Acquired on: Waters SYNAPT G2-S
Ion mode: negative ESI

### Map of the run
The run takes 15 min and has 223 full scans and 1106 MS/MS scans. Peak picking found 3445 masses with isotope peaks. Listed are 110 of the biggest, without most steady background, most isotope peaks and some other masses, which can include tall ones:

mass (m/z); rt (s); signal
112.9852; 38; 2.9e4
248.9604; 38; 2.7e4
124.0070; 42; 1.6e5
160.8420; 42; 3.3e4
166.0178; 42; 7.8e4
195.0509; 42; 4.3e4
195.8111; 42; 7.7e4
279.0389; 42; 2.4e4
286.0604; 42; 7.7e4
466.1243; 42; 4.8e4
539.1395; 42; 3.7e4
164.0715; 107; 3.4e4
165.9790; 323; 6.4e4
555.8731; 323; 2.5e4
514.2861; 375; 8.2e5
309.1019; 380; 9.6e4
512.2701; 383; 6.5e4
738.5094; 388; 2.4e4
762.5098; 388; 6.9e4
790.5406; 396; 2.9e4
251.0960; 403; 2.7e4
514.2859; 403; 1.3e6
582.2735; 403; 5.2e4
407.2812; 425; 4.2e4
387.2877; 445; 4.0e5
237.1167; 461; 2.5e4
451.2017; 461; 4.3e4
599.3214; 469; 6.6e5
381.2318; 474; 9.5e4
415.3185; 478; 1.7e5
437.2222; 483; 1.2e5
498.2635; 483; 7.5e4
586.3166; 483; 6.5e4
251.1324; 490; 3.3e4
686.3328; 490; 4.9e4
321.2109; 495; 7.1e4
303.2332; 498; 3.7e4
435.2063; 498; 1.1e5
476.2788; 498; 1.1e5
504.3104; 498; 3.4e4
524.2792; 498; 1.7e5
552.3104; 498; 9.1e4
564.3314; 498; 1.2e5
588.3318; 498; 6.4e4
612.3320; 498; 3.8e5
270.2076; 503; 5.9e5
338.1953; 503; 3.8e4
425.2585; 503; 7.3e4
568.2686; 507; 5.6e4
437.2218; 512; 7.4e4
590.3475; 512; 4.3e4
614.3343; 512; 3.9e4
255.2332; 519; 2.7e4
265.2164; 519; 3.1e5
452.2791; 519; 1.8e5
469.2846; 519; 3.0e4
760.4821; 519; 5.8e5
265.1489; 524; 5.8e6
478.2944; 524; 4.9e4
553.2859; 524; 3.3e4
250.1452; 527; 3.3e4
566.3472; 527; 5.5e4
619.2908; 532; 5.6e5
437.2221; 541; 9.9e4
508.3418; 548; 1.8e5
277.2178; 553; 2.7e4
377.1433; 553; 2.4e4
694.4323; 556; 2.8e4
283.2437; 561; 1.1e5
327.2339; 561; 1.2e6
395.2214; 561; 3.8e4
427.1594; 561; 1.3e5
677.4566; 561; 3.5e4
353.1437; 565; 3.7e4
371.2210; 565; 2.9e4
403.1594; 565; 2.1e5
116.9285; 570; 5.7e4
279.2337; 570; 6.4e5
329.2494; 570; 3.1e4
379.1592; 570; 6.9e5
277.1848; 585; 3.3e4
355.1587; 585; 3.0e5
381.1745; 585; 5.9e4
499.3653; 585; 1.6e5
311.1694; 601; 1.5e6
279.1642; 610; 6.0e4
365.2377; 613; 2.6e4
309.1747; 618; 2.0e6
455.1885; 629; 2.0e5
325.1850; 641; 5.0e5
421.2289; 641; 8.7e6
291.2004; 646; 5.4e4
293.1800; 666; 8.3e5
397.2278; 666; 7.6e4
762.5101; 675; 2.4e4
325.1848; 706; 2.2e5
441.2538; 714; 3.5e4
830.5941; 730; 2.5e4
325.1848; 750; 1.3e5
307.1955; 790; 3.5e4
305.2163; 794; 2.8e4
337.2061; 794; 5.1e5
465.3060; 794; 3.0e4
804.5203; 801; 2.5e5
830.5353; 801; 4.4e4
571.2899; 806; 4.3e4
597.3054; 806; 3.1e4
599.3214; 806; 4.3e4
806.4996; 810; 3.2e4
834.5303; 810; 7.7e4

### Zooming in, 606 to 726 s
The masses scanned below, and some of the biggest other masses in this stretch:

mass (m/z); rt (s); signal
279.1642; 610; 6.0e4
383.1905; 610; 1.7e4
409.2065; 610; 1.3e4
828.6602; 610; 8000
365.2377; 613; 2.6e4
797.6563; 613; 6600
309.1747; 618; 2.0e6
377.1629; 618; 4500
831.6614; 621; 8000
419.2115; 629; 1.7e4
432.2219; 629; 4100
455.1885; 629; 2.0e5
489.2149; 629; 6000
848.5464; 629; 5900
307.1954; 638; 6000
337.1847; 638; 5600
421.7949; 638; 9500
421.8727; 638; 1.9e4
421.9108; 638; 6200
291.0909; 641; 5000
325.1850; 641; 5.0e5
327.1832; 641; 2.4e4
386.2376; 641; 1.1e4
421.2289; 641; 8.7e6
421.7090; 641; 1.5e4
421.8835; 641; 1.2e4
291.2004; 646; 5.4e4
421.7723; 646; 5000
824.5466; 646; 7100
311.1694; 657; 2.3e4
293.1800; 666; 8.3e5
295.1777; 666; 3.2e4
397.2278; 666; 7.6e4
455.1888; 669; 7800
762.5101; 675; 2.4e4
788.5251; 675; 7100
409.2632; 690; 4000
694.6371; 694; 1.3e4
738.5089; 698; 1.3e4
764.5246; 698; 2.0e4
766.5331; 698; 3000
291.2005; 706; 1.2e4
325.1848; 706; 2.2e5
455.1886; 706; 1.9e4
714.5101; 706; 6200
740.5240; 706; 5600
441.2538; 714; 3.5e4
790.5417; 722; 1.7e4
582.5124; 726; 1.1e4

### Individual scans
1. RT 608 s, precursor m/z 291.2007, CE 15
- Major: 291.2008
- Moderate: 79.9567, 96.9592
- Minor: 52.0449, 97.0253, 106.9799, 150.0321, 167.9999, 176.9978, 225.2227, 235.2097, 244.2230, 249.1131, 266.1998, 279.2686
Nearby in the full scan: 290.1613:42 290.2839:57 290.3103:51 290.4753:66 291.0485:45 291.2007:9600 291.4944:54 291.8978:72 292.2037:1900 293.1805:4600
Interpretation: Composition C15H31O3S-; not identified further. This scan alone may not settle the call.

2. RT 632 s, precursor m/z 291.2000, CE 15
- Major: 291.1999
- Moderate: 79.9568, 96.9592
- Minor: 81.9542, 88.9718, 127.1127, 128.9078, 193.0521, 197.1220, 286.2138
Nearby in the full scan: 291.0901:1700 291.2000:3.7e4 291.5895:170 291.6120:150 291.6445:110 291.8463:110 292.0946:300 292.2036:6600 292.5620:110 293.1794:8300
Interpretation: Composition C15H31O3S-; not identified further. This scan alone may not settle the call.

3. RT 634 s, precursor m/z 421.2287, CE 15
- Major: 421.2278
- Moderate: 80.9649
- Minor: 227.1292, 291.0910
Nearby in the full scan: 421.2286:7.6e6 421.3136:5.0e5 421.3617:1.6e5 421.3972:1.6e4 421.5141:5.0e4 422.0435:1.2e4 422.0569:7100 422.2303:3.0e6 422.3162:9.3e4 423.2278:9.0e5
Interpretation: Tentatively Docusate, CCCCC(CC)COC(=O)CC(C(=O)OCC(CC)CCCC)S(=O)(=O)O (C20H38O7S, [M-H]-). Confidence 0.52. Likely class: Fatty Acyls.
Peak assignments:
  80.9649 = HO3S-
  227.1292 = C12H19O4-
  291.0910 = C12H19O6S-
  421.2278 = precursor
Candidates for C20H38O7S [M-H]-, with the chance of each:
  Docusate, CCCCC(CC)COC(=O)CC(C(=O)OCC(CC)CCCC)S(=O)(=O)O (0.52)
  CC(COC(=O)CC(C(=O)OCC(C)CC(C)(C)C)S(=O)(=O)O)CC(C)(C)C (0.09)
  1,4-dioctoxy-1,4-dioxobutane-2-sulfonic acid, CCCCCCCCOC(=O)CC(C(=O)OCCCCCCCC)S(=O)(=O)O (0.07)
  CC(C)CCCC(C)OC(=O)CC(C(=O)OC(C)CCCC(C)C)S(=O)(=O)O (0.04)
  1,4-di(octan-4-yloxy)-1,4-dioxobutane-2-sulfonic acid, CCCCC(CCC)OC(=O)CC(C(=O)OC(CCC)CCCC)S(=O)(=O)O (0.04)
  none of these (0.24)

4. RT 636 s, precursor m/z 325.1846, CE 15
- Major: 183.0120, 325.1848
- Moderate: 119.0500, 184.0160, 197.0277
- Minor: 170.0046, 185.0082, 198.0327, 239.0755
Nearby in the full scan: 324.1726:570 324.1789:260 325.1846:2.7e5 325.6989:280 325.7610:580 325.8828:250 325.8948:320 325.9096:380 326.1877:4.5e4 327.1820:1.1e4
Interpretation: Tentatively 4-dodecan-6-ylbenzenesulfonic acid, CCCCCCC(CCCCC)c1ccc(S(=O)(=O)O)cc1 or a related isomer (C18H30O3S, [M-H]-). Confidence 0.52. Likely class: Benzene and substituted derivatives.
Peak assignments:
  119.0500 = C8H7O-
  183.0120 = C8H7O3S-
  197.0277 = C9H9O3S-
  325.1848 = precursor

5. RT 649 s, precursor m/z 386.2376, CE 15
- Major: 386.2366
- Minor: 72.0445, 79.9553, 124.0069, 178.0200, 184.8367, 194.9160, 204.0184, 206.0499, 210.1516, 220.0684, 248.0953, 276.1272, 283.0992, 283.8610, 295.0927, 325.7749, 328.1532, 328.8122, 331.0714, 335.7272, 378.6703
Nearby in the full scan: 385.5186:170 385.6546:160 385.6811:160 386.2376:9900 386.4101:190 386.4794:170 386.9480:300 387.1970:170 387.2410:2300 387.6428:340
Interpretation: Best ion formula, uncertain: C20H36NO4S-. This scan alone may not settle the call.

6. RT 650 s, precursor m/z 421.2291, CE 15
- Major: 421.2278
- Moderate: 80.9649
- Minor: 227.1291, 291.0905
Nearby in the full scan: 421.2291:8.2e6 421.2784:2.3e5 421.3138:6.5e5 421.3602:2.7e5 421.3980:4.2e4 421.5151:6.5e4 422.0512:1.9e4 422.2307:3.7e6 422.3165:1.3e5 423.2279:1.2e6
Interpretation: Tentatively Docusate, CCCCC(CC)COC(=O)CC(C(=O)OCC(CC)CCCC)S(=O)(=O)O (C20H38O7S, [M-H]-). Confidence 0.52. Likely class: Fatty Acyls.
Peak assignments:
  80.9649 = HO3S-
  227.1291 = C12H19O4-
  291.0905 = C12H19O6S-
  421.2278 = precursor
Candidates for C20H38O7S [M-H]-, with the chance of each:
  Docusate, CCCCC(CC)COC(=O)CC(C(=O)OCC(CC)CCCC)S(=O)(=O)O (0.52)
  CC(COC(=O)CC(C(=O)OCC(C)CC(C)(C)C)S(=O)(=O)O)CC(C)(C)C (0.09)
  1,4-dioctoxy-1,4-dioxobutane-2-sulfonic acid, CCCCCCCCOC(=O)CC(C(=O)OCCCCCCCC)S(=O)(=O)O (0.07)
  CC(C)CCCC(C)OC(=O)CC(C(=O)OC(C)CCCC(C)C)S(=O)(=O)O (0.04)
  1,4-di(octan-4-yloxy)-1,4-dioxobutane-2-sulfonic acid, CCCCC(CCC)OC(=O)CC(C(=O)OC(CCC)CCCC)S(=O)(=O)O (0.04)
  none of these (0.24)

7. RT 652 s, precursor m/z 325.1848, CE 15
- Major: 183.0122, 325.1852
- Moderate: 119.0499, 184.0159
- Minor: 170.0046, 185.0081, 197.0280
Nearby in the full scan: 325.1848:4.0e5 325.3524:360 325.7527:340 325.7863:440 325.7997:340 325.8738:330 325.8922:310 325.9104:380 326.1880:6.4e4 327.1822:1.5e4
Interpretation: Tentatively 4-dodecan-6-ylbenzenesulfonic acid, CCCCCCC(CCCCC)c1ccc(S(=O)(=O)O)cc1 or a related isomer (C18H30O3S, [M-H]-). Confidence 0.52. Likely class: Benzene and substituted derivatives.
Peak assignments:
  119.0499 = C8H7O-
  183.0122 = C8H7O3S-
  197.0280 = C9H9O3S-
  325.1852 = precursor

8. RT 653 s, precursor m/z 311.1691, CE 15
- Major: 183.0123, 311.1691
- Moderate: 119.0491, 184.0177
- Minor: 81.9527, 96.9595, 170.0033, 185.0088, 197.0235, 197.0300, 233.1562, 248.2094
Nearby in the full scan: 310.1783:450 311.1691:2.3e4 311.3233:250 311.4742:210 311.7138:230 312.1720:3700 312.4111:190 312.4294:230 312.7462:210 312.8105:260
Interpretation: Likely formula C17H28O3S ([M-H]-, ion C17H27O3S-). Confidence 0.93. Likely class: Benzene and substituted derivatives. This scan alone may not settle the call.
Peak assignments:
  183.0123 = C8H7O3S-
  311.1691 = precursor
Candidates for C17H28O3S [M-H]-, with the chance of each:
  4-undecan-3-ylbenzenesulfonic acid, CCCCCCCCC(CC)c1ccc(S(=O)(=O)O)cc1 (0.05)
  4-undecan-6-ylbenzenesulfonic acid, CCCCCC(CCCCC)c1ccc(S(=O)(=O)O)cc1 (0.04)
  C11-LAS, CCCCCCC(CCCC)c1ccc(S(=O)(=O)O)cc1 (0.03)
  4-undecan-4-ylbenzenesulfonic acid, CCCCCCCC(CCC)c1ccc(S(=O)(=O)O)cc1 (in silico) (0.03)
  none of these (0.85)

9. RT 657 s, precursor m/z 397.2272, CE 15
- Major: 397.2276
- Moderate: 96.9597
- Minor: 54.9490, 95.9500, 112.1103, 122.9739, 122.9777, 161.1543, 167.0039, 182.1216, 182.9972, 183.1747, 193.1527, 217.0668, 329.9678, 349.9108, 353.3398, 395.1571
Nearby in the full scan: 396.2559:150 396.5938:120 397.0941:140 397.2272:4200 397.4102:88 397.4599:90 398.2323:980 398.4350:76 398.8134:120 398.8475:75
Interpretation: Best ion formula, uncertain: C18H37O7S-. Confidence 0.68.
Peak assignments:
  96.9597 = HO4S-
  161.1543 = C9H21O2-
  182.9972 = C4H7O6S-
  183.1747 = C12H23O-
  397.2276 = precursor
Candidates for C18H38O7S [M-H]-, with the chance of each:
  2-[2-(2-dodecoxyethoxy)ethoxy]ethyl hydrogen sulfate, CCCCCCCCCCCCOCCOCCOCCOS(=O)(=O)O (0.19)
  1-[1-(1-dodecoxyethoxy)ethoxy]ethyl hydrogen sulfate, CCCCCCCCCCCCOC(C)OC(C)OC(C)OS(=O)(=O)O (0.11)
  12,12,12-triethoxydodecyl hydrogen sulfate, CCOC(CCCCCCCCCCCOS(=O)(=O)O)(OCC)OCC (0.04)
  1-[1-(2-dodecoxyethoxy)ethoxy]ethyl hydrogen sulfate, CCCCCCCCCCCCOCCOC(C)OC(C)OS(=O)(=O)O (0.04)
  CC(C)CC(C)CC(CC(C)C)OCCOCCOCCOS(=O)(=O)O (in silico) (0.03)
  none of these (0.59)

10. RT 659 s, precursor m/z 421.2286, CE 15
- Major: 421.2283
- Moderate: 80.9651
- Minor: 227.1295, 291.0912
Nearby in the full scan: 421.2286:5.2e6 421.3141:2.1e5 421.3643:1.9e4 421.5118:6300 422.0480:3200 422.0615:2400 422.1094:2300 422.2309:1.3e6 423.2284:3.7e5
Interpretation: Tentatively Docusate, CCCCC(CC)COC(=O)CC(C(=O)OCC(CC)CCCC)S(=O)(=O)O (C20H38O7S, [M-H]-). Confidence 0.52. Likely class: Fatty Acyls.
Peak assignments:
  80.9651 = HO3S-
  227.1295 = C12H19O4-
  291.0912 = C12H19O6S-
  421.2283 = precursor
Candidates for C20H38O7S [M-H]-, with the chance of each:
  Docusate, CCCCC(CC)COC(=O)CC(C(=O)OCC(CC)CCCC)S(=O)(=O)O (0.52)
  CC(COC(=O)CC(C(=O)OCC(C)CC(C)(C)C)S(=O)(=O)O)CC(C)(C)C (0.09)
  1,4-dioctoxy-1,4-dioxobutane-2-sulfonic acid, CCCCCCCCOC(=O)CC(C(=O)OCCCCCCCC)S(=O)(=O)O (0.07)
  CC(C)CCCC(C)OC(=O)CC(C(=O)OC(C)CCCC(C)C)S(=O)(=O)O (0.04)
  1,4-di(octan-4-yloxy)-1,4-dioxobutane-2-sulfonic acid, CCCCC(CCC)OC(=O)CC(C(=O)OC(CCC)CCCC)S(=O)(=O)O (0.04)
  none of these (0.24)

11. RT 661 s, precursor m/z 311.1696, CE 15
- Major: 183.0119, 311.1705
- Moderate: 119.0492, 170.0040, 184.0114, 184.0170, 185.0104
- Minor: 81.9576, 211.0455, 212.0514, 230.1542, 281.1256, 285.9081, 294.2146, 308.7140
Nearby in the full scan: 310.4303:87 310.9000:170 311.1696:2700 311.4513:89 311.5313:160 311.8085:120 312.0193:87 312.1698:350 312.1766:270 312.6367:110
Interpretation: Likely formula C17H28O3S ([M-H]-, ion C17H27O3S-). Confidence 0.93. Likely class: Benzene and substituted derivatives. This scan alone may not settle the call.
Peak assignments:
  183.0119 = C8H7O3S-
  311.1705 = precursor
Candidates for C17H28O3S [M-H]-, with the chance of each:
  4-undecan-3-ylbenzenesulfonic acid, CCCCCCCCC(CC)c1ccc(S(=O)(=O)O)cc1 (0.12)
  4-undecan-6-ylbenzenesulfonic acid, CCCCCC(CCCCC)c1ccc(S(=O)(=O)O)cc1 (0.10)
  C11-LAS, CCCCCCC(CCCC)c1ccc(S(=O)(=O)O)cc1 (0.06)
  4-undecan-2-ylbenzenesulfonic acid, CCCCCCCCCC(C)c1ccc(S(=O)(=O)O)cc1 (0.06)
  none of these (0.66)

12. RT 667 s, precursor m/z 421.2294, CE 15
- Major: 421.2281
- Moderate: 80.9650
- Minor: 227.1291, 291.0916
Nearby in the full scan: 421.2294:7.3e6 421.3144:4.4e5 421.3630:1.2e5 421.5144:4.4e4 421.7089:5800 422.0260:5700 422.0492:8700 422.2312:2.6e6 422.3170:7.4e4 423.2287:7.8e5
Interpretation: Tentatively Docusate, CCCCC(CC)COC(=O)CC(C(=O)OCC(CC)CCCC)S(=O)(=O)O (C20H38O7S, [M-H]-). Confidence 0.52. Likely class: Fatty Acyls.
Peak assignments:
  80.9650 = HO3S-
  227.1291 = C12H19O4-
  291.0916 = C12H19O6S-
  421.2281 = precursor
Candidates for C20H38O7S [M-H]-, with the chance of each:
  Docusate, CCCCC(CC)COC(=O)CC(C(=O)OCC(CC)CCCC)S(=O)(=O)O (0.52)
  CC(COC(=O)CC(C(=O)OCC(C)CC(C)(C)C)S(=O)(=O)O)CC(C)(C)C (0.09)
  1,4-dioctoxy-1,4-dioxobutane-2-sulfonic acid, CCCCCCCCOC(=O)CC(C(=O)OCCCCCCCC)S(=O)(=O)O (0.07)
  CC(C)CCCC(C)OC(=O)CC(C(=O)OC(C)CCCC(C)C)S(=O)(=O)O (0.04)
  1,4-di(octan-4-yloxy)-1,4-dioxobutane-2-sulfonic acid, CCCCC(CCC)OC(=O)CC(C(=O)OC(CCC)CCCC)S(=O)(=O)O (0.04)
  none of these (0.24)

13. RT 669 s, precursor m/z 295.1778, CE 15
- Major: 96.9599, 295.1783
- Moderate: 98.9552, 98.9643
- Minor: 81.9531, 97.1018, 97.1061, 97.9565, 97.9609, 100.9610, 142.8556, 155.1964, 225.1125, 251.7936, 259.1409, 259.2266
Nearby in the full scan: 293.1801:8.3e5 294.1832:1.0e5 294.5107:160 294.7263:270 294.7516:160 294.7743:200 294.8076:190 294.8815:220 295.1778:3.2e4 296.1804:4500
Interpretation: Best ion formula, uncertain: C14H29O4S-. What was isolated is the M+2 isotope of that ion.

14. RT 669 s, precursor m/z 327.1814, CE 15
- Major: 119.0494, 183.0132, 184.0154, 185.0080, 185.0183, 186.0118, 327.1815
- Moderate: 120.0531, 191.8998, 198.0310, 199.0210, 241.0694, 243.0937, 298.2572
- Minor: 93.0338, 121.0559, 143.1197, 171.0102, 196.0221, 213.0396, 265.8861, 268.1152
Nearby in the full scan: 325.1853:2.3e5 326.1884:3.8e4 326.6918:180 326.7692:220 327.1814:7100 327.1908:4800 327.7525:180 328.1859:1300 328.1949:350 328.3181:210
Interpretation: Best ion formula, uncertain: C18H29O3S-. What was isolated is the M+2 isotope of that ion. The spectrum may be mixed.

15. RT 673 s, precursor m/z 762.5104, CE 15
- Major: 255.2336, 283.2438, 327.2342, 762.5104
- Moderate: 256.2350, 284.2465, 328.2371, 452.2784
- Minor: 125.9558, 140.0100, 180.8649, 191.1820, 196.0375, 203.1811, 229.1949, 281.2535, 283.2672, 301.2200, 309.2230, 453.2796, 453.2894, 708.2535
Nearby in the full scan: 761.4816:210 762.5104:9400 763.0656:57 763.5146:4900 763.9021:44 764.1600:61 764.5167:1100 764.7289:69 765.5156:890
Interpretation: PE 16:0_22:6, C43H74NO8P, [M-H]-; phosphatidylethanolamine by its class-specific fragments.
Peak assignments:
  255.2336 = C16H31O2-
  283.2438 = C21H31-
  327.2342 = C22H31O2-
  452.2784 = C21H43NO7P-
  762.5104 = precursor

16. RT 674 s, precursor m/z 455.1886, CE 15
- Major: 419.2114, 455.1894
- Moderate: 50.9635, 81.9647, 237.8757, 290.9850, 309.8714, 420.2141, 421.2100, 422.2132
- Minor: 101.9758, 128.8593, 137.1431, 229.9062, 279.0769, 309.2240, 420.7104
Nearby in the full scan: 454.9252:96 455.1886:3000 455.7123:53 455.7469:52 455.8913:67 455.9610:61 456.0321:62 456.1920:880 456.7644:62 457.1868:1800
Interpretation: Losses from the precursor: HCl to 419.2114. Candidate ion formulas, none certain: C23H33Cl2N2O3- 0.17. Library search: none.

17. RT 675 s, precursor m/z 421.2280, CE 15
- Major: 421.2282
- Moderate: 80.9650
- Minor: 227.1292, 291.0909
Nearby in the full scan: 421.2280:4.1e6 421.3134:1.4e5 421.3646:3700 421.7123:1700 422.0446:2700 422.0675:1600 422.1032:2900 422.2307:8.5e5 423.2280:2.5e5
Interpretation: Tentatively Docusate, CCCCC(CC)COC(=O)CC(C(=O)OCC(CC)CCCC)S(=O)(=O)O (C20H38O7S, [M-H]-). Confidence 0.52. Likely class: Fatty Acyls.
Peak assignments:
  80.9650 = HO3S-
  227.1292 = C12H19O4-
  291.0909 = C12H19O6S-
  421.2282 = precursor
Candidates for C20H38O7S [M-H]-, with the chance of each:
  Docusate, CCCCC(CC)COC(=O)CC(C(=O)OCC(CC)CCCC)S(=O)(=O)O (0.52)
  CC(COC(=O)CC(C(=O)OCC(C)CC(C)(C)C)S(=O)(=O)O)CC(C)(C)C (0.09)
  1,4-dioctoxy-1,4-dioxobutane-2-sulfonic acid, CCCCCCCCOC(=O)CC(C(=O)OCCCCCCCC)S(=O)(=O)O (0.07)
  CC(C)CCCC(C)OC(=O)CC(C(=O)OC(C)CCCC(C)C)S(=O)(=O)O (0.04)
  1,4-di(octan-4-yloxy)-1,4-dioxobutane-2-sulfonic acid, CCCCC(CCC)OC(=O)CC(C(=O)OC(CCC)CCCC)S(=O)(=O)O (0.04)
  none of these (0.24)

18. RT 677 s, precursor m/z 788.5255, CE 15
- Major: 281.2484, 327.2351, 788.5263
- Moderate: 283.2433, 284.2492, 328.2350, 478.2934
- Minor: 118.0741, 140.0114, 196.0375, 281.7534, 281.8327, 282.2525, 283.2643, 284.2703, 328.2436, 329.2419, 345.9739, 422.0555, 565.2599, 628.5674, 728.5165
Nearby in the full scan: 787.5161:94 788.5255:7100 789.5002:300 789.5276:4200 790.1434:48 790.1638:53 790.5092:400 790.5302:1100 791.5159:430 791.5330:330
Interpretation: [M-H]- of PE 18:1_22:6, C45H76NO8P (rule-based lipid annotation). Double-bond positions are not determined.
Peak assignments:
  140.0114 = C2H7NO4P-
  196.0375 = C5H11NO5P-
  281.2484 = C18H33O2-
  283.2433 = C21H31-
  283.2643 = C18H35O2-
  478.2934 = C23H45NO7P-
  788.5263 = precursor

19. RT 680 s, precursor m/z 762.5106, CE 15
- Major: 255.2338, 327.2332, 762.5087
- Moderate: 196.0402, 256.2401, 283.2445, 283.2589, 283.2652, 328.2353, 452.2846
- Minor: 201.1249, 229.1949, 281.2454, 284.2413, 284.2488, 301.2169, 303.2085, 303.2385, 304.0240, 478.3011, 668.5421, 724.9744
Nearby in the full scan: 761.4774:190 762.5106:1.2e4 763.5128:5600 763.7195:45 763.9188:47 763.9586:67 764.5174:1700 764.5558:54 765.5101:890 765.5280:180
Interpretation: Likely formula C43H74NO8P ([M-H]-, ion C43H73NO8P-). Confidence 0.99. Likely class: Glycerophospholipids.
Peak assignments:
  255.2338 = C16H31O2-
  283.2445 = C21H31-
  283.2652 = C18H35O2-
  301.2169 = C20H29O2-
  304.0240 = C10H11NO8P-
  327.2332 = C22H31O2-
  762.5087 = precursor

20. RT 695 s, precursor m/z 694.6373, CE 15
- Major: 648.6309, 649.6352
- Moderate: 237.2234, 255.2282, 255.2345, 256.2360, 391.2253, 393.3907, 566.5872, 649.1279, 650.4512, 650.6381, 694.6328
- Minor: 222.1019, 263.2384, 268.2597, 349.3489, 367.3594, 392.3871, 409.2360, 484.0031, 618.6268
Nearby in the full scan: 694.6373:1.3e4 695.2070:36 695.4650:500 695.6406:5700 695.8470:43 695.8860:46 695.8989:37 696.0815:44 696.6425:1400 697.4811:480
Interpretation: Composition C43H84NO5-; not identified further. Confidence 0.98.
Peak assignments:
  237.2234 = C16H29O-
  566.5872 = C37H76NO2-
  648.6309 = C42H82NO3- (loss of CH2O2)
  694.6328 = precursor

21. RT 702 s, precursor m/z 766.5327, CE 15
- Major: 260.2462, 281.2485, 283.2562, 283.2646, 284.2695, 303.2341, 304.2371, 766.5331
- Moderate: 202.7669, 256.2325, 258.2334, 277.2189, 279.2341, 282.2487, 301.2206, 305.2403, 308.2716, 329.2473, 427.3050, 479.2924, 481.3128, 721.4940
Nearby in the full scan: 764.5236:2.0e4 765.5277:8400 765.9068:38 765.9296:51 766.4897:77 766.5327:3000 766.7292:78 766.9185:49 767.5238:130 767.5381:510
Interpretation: Tentatively the lipid PE 38:5 (C43H76NO8P, [M-H]-). What was isolated is the M+2 isotope of that ion. Confidence 0.62.

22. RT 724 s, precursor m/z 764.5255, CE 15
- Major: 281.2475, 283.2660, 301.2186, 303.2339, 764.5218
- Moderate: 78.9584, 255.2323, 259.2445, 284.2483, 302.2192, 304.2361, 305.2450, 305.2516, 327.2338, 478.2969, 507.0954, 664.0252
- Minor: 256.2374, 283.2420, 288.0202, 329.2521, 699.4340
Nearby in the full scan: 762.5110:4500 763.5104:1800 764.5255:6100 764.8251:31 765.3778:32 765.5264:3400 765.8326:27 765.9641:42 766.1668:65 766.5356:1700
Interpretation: Likely formula C43H76NO8P ([M-H]-, ion C43H75NO8P-). Confidence 0.99. Likely class: Glycerophospholipids.
Peak assignments:
  78.9584 = O3P-
  255.2323 = C16H31O2-
  259.2445 = C19H31-
  301.2186 = C20H29O2-
  303.2339 = C20H31O2-
  327.2338 = C22H31O2-
  764.5218 = precursor

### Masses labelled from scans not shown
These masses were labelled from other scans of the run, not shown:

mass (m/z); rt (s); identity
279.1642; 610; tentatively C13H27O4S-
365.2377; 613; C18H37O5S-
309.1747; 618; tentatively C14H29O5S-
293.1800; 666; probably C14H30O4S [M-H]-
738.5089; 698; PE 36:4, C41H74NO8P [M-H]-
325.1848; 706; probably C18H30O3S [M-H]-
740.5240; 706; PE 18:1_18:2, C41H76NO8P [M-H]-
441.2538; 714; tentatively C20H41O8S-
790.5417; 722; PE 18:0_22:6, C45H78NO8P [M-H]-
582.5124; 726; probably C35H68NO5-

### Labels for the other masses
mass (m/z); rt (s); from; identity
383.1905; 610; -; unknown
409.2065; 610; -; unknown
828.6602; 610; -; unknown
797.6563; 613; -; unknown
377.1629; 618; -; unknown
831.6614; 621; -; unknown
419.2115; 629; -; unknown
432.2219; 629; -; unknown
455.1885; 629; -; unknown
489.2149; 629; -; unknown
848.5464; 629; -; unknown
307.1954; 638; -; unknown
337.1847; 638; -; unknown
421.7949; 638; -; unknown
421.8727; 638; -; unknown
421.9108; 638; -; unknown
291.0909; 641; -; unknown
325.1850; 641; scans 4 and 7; tentatively 4-dodecan-6-ylbenzenesulfonic acid or an isomer, C18H30O3S [M-H]-, usually a lab contaminant
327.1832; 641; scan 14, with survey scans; probably an isotope peak of 325.1850
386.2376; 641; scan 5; tentatively C20H36NO4S-
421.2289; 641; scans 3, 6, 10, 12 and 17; tentatively Docusate, C20H38O7S [M-H]-, usually a lab contaminant
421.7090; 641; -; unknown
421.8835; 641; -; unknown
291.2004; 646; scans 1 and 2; probably C15H31O3S-
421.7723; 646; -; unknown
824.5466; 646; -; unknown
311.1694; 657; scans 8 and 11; probably C17H28O3S [M-H]-
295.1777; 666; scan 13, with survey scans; probably an isotope peak of 293.1800
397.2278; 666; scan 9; tentatively C18H37O7S-
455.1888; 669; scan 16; unknown
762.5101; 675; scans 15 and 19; PE 16:0_22:6, C43H74NO8P [M-H]-
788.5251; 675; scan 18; PE 18:1_22:6, C45H76NO8P [M-H]-
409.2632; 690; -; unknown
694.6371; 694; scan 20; C43H84NO5-
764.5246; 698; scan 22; probably C43H76NO8P [M-H]-
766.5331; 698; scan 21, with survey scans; probably an isotope peak of 764.5246
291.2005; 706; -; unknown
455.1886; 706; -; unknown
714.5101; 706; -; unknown